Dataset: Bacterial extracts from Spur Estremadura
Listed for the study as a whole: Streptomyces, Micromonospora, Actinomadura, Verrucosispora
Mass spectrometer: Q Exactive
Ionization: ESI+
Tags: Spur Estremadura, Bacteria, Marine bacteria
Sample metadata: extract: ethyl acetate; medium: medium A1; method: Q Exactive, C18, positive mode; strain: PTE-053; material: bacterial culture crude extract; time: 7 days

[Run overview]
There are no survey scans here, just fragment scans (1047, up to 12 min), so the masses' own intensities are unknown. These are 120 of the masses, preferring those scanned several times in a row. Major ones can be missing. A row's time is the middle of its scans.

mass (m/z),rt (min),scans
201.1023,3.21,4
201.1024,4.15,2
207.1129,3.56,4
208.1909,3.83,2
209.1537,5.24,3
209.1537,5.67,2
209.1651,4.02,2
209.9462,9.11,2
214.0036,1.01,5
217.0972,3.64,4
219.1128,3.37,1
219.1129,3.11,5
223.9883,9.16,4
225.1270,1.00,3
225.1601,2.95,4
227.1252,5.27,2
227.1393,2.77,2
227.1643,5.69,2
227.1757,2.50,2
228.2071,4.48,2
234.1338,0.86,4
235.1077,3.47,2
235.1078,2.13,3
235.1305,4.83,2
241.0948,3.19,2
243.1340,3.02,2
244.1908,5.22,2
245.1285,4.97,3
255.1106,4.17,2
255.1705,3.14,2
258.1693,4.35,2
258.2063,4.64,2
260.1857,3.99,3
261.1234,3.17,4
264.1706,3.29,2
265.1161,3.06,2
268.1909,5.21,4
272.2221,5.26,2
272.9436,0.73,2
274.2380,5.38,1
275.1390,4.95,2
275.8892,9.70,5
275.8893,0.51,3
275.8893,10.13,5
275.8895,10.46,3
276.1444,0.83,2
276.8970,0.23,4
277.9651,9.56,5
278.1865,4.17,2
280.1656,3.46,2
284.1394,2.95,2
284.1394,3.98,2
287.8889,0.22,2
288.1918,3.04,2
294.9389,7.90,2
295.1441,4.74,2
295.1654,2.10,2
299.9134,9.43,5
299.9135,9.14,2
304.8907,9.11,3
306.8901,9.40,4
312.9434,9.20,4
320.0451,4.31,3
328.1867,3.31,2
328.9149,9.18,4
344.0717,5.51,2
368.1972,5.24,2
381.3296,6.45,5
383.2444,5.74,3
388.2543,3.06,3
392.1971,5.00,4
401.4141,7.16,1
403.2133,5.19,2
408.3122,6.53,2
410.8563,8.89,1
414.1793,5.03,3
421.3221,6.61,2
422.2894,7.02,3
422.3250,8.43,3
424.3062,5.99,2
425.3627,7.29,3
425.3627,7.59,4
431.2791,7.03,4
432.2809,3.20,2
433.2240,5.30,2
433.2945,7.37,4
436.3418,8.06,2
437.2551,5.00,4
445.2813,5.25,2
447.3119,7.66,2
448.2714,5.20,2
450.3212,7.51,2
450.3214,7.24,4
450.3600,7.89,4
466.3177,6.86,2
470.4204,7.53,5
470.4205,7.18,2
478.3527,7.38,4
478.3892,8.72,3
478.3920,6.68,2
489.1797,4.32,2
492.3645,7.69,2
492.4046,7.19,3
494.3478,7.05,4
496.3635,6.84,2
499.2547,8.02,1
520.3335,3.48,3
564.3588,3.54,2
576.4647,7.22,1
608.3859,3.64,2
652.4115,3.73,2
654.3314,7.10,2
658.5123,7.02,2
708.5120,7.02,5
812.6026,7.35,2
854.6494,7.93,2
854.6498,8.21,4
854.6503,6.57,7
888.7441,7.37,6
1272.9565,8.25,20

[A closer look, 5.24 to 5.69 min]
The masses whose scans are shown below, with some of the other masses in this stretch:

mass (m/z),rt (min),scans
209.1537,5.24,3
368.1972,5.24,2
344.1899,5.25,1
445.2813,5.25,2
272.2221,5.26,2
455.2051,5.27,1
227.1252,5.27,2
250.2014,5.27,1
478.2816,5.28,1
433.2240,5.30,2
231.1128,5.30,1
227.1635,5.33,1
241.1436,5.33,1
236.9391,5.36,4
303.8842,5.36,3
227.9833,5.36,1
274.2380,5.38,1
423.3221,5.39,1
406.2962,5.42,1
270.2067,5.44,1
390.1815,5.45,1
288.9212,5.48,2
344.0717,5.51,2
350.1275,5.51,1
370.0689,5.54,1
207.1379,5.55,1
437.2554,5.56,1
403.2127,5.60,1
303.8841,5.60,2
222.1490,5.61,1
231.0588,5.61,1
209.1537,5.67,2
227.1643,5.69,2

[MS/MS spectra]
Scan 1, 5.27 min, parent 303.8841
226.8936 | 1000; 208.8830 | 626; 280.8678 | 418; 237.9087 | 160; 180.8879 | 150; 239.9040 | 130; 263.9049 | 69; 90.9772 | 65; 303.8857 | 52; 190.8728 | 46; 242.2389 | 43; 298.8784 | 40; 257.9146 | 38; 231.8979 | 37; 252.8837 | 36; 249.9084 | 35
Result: Likely inorganic or metal-containing ion. Estimated probability 0.80.

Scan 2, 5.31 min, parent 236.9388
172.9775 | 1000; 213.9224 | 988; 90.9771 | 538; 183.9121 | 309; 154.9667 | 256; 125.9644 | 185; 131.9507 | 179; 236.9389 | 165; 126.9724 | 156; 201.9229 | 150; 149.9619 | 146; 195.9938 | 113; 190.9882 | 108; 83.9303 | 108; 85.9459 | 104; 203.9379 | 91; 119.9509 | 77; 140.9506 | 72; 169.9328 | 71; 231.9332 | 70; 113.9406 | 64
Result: Likely inorganic or metal-containing ion. Estimated probability 0.80.

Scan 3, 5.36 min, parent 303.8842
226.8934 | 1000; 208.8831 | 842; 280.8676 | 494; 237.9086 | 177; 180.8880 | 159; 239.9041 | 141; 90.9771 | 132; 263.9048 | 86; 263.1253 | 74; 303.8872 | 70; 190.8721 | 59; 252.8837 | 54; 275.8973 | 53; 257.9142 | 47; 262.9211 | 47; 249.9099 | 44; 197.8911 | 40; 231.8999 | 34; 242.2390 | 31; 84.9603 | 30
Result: Likely inorganic or metal-containing ion. Estimated probability 0.80.

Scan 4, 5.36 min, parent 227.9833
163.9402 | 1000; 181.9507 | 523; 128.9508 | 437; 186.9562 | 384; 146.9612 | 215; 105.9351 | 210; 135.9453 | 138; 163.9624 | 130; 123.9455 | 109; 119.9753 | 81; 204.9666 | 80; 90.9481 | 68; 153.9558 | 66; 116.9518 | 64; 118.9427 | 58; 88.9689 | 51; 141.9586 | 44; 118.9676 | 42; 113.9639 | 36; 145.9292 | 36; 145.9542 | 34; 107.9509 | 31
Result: Likely inorganic or metal-containing ion. Estimated probability 0.80.

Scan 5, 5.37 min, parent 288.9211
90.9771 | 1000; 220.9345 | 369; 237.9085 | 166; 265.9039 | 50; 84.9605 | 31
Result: Likely inorganic or metal-containing ion. Estimated probability 0.80.

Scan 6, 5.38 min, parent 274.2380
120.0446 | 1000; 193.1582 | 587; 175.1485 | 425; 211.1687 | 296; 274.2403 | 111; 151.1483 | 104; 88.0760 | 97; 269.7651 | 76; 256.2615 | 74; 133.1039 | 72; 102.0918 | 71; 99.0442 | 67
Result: Best ion formula, uncertain: C15H32NO3+. Estimated probability 0.51.
Peaks:
  88.0760 C4H10NO+
  99.0442 C5H7O2+
  102.0918 C5H12NO+
  175.1485 C13H19+
  193.1582 C13H21O+
  211.1687 C13H23O2+
  274.2403 precursor

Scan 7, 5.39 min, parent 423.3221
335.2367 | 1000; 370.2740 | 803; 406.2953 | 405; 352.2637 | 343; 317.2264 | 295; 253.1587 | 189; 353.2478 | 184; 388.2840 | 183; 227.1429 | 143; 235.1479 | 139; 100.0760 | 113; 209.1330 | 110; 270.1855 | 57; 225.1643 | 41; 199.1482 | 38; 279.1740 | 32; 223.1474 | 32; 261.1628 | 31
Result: Likely formula C24H39NO4 ([M+NH4]+, ion C24H43N2O4+). Estimated probability 0.90. Likely class: Steroids and steroid derivatives.
Peaks:
  100.0760 C5H10NO+
  209.1330 C16H17+
  225.1643 C17H21+
  227.1429 C16H19O+
  352.2637 C24H34NO+
  370.2740 C24H36NO2+
  388.2840 C24H38NO3+
  406.2953 C24H40NO4+
Chance of each structure for C24H39NO4 [M+NH4]+:
  0.18 CC(CCC(N)=O)C1CCC2C3C(=O)CC4CC(O)CCC4(C)C3CC(O)C12C (in silico)
  0.82 other

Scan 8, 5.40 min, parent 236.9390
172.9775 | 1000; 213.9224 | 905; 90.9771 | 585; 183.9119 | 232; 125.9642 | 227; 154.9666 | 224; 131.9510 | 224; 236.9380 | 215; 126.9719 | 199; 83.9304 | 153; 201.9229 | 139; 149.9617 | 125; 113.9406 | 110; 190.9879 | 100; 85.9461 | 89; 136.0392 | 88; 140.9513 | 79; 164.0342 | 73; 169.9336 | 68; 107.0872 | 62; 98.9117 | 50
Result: Likely inorganic or metal-containing ion. Estimated probability 0.80.

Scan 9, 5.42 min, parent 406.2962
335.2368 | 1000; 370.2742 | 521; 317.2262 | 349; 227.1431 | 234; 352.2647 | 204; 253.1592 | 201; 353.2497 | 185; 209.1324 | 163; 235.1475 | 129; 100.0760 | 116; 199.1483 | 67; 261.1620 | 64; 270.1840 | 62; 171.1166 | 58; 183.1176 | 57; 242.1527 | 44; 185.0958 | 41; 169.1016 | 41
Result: Appears at about the same time as scan 7, and together they fit one molecule, C24H39NO4, as [M+NH4]+ there and [M+H]+ here. That would make the ion C24H40NO4+.
Peaks:
  100.0760 C5H10NO+
  169.1016 C13H13+
  171.1166 C13H15+
  183.1176 C14H15+
  185.0958 C13H13O+
  199.1483 C15H19+
  209.1324 C16H17+
  317.2262 C24H29+
  335.2368 C24H31O+
  352.2647 C24H34NO+
  353.2497 C24H33O2+
  370.2742 C24H36NO2+
Chance of each structure for C24H39NO4 [M+H]+:
  0.15 CC(CCC(N)=O)C1CCC2C3C(=O)CC4CC(O)CCC4(C)C3CC(O)C12C (in silico)
  0.85 other

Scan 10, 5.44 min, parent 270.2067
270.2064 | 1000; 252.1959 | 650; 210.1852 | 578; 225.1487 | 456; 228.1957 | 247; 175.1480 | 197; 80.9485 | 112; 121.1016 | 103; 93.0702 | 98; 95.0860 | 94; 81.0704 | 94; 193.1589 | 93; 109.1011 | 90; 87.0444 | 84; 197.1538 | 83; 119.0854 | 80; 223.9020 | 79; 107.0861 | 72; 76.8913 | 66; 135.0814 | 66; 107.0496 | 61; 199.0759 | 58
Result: The ion is C15H28NO3+. Estimated probability 0.99.
Peaks:
  81.0704 C6H9+
  87.0444 C4H7O2+
  93.0702 C7H9+
  95.0860 C7H11+
  107.0496 C7H7O+
  107.0861 C8H11+
  109.1011 C8H13+
  119.0854 C9H11+
  121.1016 C9H13+
  135.0814 C9H11O+
  175.1480 C13H19+
  193.1589 C13H21O+
  197.1538 C12H21O2+
  210.1852 C13H24NO+
  225.1487 C13H21O3+
  228.1957 C13H26NO2+
  252.1959 C15H26NO2+
  270.2064 precursor
Chance of each structure for C15H27NO3 [M+H]+:
  0.14 CC(=O)NCCCCC=CCCCCCCC(=O)O (in silico)
  0.86 other

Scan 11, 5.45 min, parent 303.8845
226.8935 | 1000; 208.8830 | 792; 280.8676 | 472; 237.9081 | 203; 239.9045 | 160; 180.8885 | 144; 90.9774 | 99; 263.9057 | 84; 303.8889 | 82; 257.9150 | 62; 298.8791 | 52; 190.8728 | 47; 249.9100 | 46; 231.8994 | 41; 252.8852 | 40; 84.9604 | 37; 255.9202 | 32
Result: Likely inorganic or metal-containing ion. Estimated probability 0.80.

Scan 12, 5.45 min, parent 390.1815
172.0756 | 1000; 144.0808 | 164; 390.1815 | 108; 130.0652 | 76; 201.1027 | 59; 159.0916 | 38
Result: Likely formula C23H23N3O3 ([M+H]+, ion C23H24N3O3+). Estimated probability 0.84.
Peaks:
  130.0652 C9H8N+
  144.0808 C10H10N+
  172.0756 C11H10NO+
  201.1027 C12H13N2O+
  390.1815 precursor

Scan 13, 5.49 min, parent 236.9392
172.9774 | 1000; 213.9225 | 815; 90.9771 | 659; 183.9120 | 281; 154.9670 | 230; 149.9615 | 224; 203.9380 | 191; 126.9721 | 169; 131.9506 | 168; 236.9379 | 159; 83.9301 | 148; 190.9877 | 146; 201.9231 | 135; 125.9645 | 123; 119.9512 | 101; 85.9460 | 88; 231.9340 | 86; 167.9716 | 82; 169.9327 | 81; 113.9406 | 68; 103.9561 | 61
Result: Likely inorganic or metal-containing ion. Estimated probability 0.80.

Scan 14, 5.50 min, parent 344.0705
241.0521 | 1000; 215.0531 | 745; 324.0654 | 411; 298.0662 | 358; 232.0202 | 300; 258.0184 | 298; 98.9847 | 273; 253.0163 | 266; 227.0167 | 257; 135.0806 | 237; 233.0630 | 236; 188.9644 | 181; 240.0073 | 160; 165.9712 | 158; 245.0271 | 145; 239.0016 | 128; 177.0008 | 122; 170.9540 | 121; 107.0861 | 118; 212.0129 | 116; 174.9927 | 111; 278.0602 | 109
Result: Neutral losses: HF to 324.0654, CH2O2 to 298.0662. Fragments with one fitting formula: 135.0806 C9H11O+, 107.0861 C8H11+.

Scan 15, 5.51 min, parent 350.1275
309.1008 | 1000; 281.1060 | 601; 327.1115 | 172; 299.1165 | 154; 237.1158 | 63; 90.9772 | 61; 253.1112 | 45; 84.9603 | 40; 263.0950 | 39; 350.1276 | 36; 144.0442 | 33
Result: Ranked ion formulas (unconfirmed): C14H24NO7S+ 0.33.

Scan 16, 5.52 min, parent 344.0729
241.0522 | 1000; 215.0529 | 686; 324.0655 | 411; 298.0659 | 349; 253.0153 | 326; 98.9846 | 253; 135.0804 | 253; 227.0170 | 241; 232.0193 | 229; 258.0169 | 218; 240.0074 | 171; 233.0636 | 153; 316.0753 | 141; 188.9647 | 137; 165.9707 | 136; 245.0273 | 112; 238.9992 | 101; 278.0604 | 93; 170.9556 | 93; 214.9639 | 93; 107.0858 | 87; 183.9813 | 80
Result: Fragments with one fitting formula: 107.0858 C8H11+.

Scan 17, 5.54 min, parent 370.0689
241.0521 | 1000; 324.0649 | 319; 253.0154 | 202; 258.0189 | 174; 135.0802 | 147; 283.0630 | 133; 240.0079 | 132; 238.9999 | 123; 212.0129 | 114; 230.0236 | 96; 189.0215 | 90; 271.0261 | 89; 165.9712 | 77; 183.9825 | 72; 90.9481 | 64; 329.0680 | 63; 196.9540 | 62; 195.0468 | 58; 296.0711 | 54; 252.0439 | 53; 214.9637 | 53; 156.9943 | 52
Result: Probably not a sample metabolite as such: iron adduct ion, FeC15H22O7+. Estimated probability 0.85.

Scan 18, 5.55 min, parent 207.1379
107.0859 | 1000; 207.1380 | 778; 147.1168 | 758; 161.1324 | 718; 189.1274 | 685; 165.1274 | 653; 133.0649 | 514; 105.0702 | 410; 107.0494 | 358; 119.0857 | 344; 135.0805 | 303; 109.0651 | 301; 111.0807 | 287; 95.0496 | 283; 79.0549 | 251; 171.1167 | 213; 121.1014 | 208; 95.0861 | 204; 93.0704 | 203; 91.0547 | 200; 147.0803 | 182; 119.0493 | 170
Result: The ion is C13H19O2+. Estimated probability 1.00.
Peaks:
  79.0549 C6H7+
  91.0547 C7H7+
  93.0704 C7H9+
  95.0496 C6H7O+
  95.0861 C7H11+
  105.0702 C8H9+
  107.0494 C7H7O+
  107.0859 C8H11+
  109.0651 C7H9O+
  111.0807 C7H11O+
  119.0493 C8H7O+
  119.0857 C9H11+
  121.1014 C9H13+
  133.0649 C9H9O+
  135.0805 C9H11O+
  147.0803 C10H11O+
  147.1168 C11H15+
  161.1324 C12H17+
  165.1274 C11H17O+
  171.1167 C13H15+
  189.1274 C13H17O+
  207.1380 precursor

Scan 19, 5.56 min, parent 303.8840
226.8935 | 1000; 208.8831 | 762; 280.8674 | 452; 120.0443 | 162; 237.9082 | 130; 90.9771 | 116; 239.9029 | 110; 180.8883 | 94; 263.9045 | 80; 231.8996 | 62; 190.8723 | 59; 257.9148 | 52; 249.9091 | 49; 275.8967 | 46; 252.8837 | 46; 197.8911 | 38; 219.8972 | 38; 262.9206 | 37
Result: Likely inorganic or metal-containing ion. Estimated probability 0.80.

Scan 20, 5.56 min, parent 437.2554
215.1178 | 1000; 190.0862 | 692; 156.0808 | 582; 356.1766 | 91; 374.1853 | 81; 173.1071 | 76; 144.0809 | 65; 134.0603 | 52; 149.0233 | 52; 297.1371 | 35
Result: Ranked ion formulas (unconfirmed): C25H33N4O3+ 0.28. Fragments with one fitting formula: 173.1071 C11H13N2+, 156.0808 C11H10N+, 144.0809 C10H10N+.

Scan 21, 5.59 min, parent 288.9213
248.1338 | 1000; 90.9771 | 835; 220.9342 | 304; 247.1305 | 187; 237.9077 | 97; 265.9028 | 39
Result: Likely inorganic or metal-containing ion. This scan alone may not settle the call. Estimated probability 0.78.

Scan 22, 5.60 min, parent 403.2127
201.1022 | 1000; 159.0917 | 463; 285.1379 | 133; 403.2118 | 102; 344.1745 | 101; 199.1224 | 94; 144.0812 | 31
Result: Best ion formula, uncertain: C24H27N4O2+. Estimated probability 0.68.
Peaks:
  159.0917 C10H11N2+
  199.1224 C13H15N2+
  201.1022 C12H13N2O+
  285.1379 C20H17N2+
  344.1745 C22H22N3O+
  403.2118 precursor
Chance of each structure for C24H26N4O2 [M+H]+:
  0.13 CC(=O)NCCc1c(-c2[nH]c3ccccc3c2CCNC(C)=O)[nH]c2ccccc12
  0.87 other

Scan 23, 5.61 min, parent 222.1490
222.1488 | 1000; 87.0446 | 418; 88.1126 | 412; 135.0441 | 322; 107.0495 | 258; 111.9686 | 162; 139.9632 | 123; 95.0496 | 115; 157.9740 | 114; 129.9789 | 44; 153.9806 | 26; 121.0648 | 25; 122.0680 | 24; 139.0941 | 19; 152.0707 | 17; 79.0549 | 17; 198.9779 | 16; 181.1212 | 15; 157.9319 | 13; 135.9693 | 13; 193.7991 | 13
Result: The ion is C13H20NO2+. Estimated probability 0.97.
Peaks:
  87.0446 C4H7O2+
  88.1126 C5H14N+
  95.0496 C6H7O+
  107.0495 C7H7O+
  121.0648 C8H9O+
  135.0441 C8H7O2+
  152.0707 C8H10NO2+
  222.1488 precursor

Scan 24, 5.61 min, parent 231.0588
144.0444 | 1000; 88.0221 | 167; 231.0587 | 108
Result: Tentatively 3-(4,5-dihydro-1,3-thiazole-2-carbonyl)-1H-indole, O=C(C1=NCCS1)c1c[nH]c2ccccc12 (C12H10N2OS, [M+H]+). Estimated probability 0.56.
Peaks:
  88.0221 C3H6NS+
  144.0444 C9H6NO+
  231.0587 precursor
Chance of each structure for C12H10N2OS [M+H]+:
  0.56 3-(4,5-dihydro-1,3-thiazole-2-carbonyl)-1H-indole, O=C(C1=NCCS1)c1c[nH]c2ccccc12
  0.44 other

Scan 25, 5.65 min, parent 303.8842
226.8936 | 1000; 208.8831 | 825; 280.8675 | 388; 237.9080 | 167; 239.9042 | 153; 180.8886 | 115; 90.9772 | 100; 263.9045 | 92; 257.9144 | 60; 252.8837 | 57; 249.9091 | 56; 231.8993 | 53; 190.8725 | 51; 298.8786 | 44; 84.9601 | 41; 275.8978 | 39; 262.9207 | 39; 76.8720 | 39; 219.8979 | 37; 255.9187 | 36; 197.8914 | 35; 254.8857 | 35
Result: Likely inorganic or metal-containing ion. Estimated probability 0.80.

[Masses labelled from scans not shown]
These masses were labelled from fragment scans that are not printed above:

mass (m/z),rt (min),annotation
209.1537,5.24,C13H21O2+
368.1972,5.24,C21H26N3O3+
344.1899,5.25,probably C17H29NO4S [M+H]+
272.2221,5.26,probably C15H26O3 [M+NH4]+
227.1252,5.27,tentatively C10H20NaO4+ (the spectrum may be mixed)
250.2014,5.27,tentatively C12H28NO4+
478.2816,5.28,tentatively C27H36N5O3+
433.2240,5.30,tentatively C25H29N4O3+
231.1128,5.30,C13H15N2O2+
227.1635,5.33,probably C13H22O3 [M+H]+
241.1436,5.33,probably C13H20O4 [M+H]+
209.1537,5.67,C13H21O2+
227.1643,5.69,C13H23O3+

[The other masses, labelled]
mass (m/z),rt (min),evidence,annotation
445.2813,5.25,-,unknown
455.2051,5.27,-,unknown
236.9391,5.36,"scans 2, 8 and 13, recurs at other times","probably an inorganic or metal-containing ion (perhaps background, or a peak's tail)"
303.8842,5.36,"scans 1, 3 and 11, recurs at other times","probably an inorganic or metal-containing ion (perhaps background, or a peak's tail)"
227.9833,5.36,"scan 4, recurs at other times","probably an inorganic or metal-containing ion (perhaps background, or a peak's tail)"
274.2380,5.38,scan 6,tentatively C15H32NO3+
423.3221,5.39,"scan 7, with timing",probably [M+NH4]+ of the molecule that gives 406.2962 (C24H39NO4)
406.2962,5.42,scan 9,probably C24H39NO4 [M+H]+
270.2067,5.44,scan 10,C15H28NO3+
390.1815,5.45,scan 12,probably C23H23N3O3 [M+H]+
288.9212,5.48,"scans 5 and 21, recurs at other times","probably an inorganic or metal-containing ion (perhaps background, or a peak's tail)"
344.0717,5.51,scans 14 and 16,unknown
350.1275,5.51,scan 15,unknown
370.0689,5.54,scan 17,probably an iron adduct ion
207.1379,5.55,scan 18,C13H19O2+
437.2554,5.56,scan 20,unknown
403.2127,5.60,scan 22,tentatively C24H27N4O2+
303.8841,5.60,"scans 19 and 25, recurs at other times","probably an inorganic or metal-containing ion (perhaps background, or a peak's tail)"
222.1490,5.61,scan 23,C13H20NO2+
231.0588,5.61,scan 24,"tentatively 3-(4,5-dihydro-1,3-thiazole-2-carbonyl)-1H-indole, C12H10N2OS [M+H]+"

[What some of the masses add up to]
- At 5.42 min, 2 masses probably come from one molecule, C24H39NO4: 406.2962 [M+H]+ and 423.3221 [M+NH4]+.